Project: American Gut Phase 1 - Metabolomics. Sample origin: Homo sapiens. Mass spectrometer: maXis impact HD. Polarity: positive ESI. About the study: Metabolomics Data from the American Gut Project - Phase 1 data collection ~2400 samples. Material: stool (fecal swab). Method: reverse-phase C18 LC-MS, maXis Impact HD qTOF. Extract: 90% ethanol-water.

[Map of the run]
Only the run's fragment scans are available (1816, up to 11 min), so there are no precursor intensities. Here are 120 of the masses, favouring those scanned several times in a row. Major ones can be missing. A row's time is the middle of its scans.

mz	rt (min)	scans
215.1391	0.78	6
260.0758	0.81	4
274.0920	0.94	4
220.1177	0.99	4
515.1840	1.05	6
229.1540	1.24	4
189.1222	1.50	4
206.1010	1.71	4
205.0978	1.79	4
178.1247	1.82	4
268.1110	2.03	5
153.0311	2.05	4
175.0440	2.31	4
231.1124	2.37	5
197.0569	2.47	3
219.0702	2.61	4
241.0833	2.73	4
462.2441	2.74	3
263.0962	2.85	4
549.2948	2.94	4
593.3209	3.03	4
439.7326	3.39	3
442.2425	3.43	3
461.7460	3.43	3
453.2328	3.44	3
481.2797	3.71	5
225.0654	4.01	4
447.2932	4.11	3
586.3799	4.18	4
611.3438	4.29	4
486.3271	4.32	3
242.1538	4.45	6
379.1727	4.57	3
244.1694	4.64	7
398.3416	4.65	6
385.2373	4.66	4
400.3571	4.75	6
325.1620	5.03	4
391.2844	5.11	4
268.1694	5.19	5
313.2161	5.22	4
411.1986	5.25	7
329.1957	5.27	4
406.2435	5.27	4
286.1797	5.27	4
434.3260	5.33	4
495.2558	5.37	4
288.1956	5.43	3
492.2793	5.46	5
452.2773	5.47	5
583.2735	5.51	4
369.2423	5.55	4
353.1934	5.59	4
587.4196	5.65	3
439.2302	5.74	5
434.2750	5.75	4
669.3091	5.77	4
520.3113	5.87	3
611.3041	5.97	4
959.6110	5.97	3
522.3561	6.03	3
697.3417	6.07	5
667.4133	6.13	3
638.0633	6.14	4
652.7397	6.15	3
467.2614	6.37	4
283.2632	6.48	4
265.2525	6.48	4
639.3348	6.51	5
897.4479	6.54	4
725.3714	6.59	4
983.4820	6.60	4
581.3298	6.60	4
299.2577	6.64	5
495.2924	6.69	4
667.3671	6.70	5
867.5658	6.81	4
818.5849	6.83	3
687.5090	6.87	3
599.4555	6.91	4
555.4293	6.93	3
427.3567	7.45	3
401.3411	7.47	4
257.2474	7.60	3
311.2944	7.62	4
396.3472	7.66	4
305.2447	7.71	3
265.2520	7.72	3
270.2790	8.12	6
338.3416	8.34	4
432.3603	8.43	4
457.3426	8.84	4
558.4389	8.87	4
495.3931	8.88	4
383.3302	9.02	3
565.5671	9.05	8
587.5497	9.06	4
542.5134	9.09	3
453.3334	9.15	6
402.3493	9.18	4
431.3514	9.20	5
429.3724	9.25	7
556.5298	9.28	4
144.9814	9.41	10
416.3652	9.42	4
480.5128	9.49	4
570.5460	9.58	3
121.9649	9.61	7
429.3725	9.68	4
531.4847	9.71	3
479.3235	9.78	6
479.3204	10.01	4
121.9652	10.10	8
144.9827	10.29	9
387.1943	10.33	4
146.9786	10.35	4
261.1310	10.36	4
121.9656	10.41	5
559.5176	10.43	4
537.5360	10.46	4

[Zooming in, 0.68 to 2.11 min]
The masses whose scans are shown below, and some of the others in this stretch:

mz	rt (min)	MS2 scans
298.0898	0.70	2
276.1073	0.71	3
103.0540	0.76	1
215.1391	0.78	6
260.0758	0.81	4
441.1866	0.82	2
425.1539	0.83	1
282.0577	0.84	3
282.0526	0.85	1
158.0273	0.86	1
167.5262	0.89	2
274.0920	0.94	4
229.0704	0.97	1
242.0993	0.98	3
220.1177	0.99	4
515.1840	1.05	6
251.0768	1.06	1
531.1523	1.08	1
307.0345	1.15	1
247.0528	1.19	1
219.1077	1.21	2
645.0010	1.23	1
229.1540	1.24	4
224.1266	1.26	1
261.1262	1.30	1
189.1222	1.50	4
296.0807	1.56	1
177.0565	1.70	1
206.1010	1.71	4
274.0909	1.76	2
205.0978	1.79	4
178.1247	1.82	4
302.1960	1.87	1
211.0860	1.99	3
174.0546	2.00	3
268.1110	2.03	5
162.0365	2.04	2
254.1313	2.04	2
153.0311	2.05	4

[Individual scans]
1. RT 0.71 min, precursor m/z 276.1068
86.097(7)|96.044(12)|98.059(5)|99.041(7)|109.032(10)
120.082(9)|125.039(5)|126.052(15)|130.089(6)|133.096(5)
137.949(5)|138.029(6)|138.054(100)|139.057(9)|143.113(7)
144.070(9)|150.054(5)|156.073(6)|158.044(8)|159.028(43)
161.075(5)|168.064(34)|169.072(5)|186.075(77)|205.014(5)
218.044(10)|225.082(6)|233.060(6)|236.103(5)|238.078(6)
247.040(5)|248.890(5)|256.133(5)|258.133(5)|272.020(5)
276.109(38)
Ion formula probably C11H18NO7+.
Fragment ions:
- 276.109 = precursor
- 186.075 = C8H12NO4+
- 168.064 = C8H10NO3+
- 159.028 = C6H7O5+
- 158.044 = C6H8NO4+
- 150.054 = C8H8NO2+
- 138.054 = C7H8NO2+
- 96.044 = C5H6NO+
- 86.097 = C5H12N+

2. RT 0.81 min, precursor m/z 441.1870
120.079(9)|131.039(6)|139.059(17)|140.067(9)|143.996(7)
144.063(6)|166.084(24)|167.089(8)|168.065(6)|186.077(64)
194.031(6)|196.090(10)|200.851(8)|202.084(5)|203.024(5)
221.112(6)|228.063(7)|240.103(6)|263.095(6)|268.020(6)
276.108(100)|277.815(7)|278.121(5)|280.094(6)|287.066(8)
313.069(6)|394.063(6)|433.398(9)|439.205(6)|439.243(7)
Likely formula C20H28N2O9 ([M+H]+, ion C20H29N2O9+). This scan alone may not settle the call.
Fragment ions:
- 313.069 = C17H13O6+
- 278.121 = C11H20NO7+
- 276.108 = C11H18NO7+
- 221.112 = C8H17N2O5+
- 186.077 = C11H10N2O+•
- 168.065 = C8H10NO3+
- 139.059 = C4H11O5+
- 120.079 = C8H10N+

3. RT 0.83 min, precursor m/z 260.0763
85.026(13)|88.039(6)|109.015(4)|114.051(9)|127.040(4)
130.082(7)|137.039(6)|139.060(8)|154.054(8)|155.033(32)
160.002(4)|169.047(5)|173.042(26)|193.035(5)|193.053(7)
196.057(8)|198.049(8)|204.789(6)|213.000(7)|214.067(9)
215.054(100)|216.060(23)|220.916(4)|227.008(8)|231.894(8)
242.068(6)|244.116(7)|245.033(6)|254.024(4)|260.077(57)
Losses from the precursor: CH3NO to 215.054. Low-mass fragments fit 88.039 C3H6NO2+.

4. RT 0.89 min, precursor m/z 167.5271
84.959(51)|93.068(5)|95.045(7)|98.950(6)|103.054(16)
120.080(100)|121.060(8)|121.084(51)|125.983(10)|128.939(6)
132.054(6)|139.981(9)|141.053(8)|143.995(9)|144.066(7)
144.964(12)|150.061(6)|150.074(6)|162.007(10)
Not annotated.

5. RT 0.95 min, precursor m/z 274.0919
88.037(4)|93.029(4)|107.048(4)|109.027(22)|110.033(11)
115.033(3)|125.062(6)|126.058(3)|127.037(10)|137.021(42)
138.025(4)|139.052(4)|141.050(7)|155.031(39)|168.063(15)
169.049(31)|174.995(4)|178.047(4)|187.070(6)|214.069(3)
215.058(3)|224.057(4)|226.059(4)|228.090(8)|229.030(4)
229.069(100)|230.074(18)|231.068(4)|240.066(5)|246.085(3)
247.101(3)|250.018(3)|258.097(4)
Ion formula probably C10H13N5NaO3+. This ion alone may not settle the call.
Fragment ions:
- 229.069 = C9H10N4NaO2+
- 178.047 = C7H9NNaO3+
- 169.049 = C7H6N4Na+
- 168.063 = C6H11NNaO3+
- 155.031 = C5H5N3O3+•
- 137.021 = C5H6NaO3+
- 127.037 = C4H5N3O2+•

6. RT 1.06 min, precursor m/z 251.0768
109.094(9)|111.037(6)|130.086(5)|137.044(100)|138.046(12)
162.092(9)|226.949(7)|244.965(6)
Ion formula probably C10H11N4O4+. This ion alone may not settle the call.

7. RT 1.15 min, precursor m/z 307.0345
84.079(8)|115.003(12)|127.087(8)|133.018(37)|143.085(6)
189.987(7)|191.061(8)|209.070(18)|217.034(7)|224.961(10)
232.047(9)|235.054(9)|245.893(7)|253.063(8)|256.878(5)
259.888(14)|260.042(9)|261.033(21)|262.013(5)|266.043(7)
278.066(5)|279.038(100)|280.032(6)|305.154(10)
Losses from the precursor: CO to 279.038. Low-mass fragments fit 143.085 C11H11+, 127.087 C6H11N2O+, 115.003 C4H3O4+.

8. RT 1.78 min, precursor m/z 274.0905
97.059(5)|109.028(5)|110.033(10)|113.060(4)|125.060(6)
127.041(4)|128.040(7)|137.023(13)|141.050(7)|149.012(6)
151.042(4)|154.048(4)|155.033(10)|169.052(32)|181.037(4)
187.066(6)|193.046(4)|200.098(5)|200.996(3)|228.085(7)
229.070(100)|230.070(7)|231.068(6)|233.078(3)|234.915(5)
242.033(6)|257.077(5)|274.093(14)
Candidate ion formulas, none certain: C11H16NO7+, score 0.30.

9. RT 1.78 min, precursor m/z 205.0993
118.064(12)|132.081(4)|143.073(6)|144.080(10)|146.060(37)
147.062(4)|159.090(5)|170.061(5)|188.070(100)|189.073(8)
No confident match or formula.

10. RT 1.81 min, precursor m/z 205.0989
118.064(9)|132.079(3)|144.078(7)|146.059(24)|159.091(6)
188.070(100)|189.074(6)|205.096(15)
No annotation.

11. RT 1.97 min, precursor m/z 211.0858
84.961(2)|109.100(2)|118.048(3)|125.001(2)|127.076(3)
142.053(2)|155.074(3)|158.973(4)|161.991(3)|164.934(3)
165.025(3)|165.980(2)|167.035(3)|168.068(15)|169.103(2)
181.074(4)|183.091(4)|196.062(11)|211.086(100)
Likely formula C13H10N2O ([M+H]+, ion C13H11N2O+).

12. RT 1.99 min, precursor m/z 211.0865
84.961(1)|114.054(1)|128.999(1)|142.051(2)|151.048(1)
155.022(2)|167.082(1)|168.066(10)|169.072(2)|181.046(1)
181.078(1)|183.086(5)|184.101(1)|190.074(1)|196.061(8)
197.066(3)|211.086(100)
The ion is C13H11N2O+. This scan alone may not settle the call.

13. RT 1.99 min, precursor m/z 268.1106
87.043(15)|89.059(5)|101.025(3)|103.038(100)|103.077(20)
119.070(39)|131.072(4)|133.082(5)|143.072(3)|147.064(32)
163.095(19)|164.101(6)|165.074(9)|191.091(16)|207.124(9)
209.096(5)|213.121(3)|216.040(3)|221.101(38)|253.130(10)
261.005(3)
Low-mass fragments fit 89.059 C4H9O2+, 87.043 C4H7O2+.

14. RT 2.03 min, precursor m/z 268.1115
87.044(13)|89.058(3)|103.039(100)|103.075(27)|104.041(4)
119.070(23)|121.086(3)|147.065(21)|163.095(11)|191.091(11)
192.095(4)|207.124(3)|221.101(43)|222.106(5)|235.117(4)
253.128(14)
Low-mass fragments fit 87.044 C4H7O2+.

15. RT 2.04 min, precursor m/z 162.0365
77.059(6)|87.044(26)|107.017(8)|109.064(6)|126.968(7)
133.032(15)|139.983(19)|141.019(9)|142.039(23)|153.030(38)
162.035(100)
Unknown.

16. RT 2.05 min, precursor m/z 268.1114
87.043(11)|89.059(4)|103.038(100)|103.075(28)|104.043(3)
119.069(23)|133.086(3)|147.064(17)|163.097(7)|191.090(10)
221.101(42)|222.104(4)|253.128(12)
Low-mass fragments fit 103.038 C4H7O3+, 87.043 C4H7O2+.

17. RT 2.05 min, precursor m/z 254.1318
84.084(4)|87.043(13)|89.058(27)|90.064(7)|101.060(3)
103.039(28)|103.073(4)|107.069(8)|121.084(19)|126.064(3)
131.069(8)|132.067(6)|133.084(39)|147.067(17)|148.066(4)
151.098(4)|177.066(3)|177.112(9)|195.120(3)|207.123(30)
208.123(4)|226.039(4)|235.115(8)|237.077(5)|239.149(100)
Low-mass fragments fit 107.069 C4H11O3+.

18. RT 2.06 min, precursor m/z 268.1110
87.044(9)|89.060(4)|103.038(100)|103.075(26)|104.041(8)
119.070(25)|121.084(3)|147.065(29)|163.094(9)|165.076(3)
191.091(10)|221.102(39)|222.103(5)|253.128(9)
Low-mass fragments fit 87.044 C4H7O2+.

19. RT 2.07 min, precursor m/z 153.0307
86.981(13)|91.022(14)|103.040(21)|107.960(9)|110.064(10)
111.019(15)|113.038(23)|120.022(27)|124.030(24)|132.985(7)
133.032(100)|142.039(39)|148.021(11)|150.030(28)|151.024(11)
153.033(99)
Low-mass fragments fit 113.038 C9H5+, 111.019 C4H3N2O2+, 103.040 C4H7O3+.

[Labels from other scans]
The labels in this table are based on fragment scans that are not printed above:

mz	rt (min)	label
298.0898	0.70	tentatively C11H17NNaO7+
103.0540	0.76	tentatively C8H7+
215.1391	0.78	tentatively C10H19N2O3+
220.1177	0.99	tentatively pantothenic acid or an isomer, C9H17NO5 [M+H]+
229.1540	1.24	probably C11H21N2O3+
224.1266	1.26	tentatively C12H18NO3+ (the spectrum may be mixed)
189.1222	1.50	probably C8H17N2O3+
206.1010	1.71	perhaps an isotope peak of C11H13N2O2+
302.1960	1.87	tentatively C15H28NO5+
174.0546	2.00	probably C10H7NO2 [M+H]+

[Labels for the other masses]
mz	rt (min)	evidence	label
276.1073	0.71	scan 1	tentatively C11H18NO7+
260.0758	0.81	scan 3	not assigned
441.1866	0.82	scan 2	probably C20H28N2O9 [M+H]+
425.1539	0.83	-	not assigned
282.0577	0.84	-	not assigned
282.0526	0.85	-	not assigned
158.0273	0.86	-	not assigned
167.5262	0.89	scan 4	not assigned
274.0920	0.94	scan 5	tentatively C10H13N5NaO3+
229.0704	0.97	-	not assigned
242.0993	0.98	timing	probably [M+Na]+ of the molecule that gives 220.1177 (tentatively pantothenic acid or an isomer)
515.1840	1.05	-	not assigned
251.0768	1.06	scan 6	tentatively C10H11N4O4+
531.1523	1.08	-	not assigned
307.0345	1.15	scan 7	not assigned
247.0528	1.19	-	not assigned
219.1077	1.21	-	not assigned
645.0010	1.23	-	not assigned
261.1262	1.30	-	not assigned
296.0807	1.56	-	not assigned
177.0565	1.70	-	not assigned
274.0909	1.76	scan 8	not assigned
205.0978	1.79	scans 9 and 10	not assigned
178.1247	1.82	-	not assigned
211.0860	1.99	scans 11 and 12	probably C13H10N2O [M+H]+
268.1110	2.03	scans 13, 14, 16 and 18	not assigned
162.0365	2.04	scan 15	not assigned
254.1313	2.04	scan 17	not assigned
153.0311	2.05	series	likely an ethoxylated polymer, one of a series with steps of C2H4O

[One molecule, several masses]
- At 0.99 min, 2 masses probably come from one molecule, tentatively pantothenic acid or an isomer (C9H17NO5): 220.1177 [M+H]+ and 242.0993 [M+Na]+.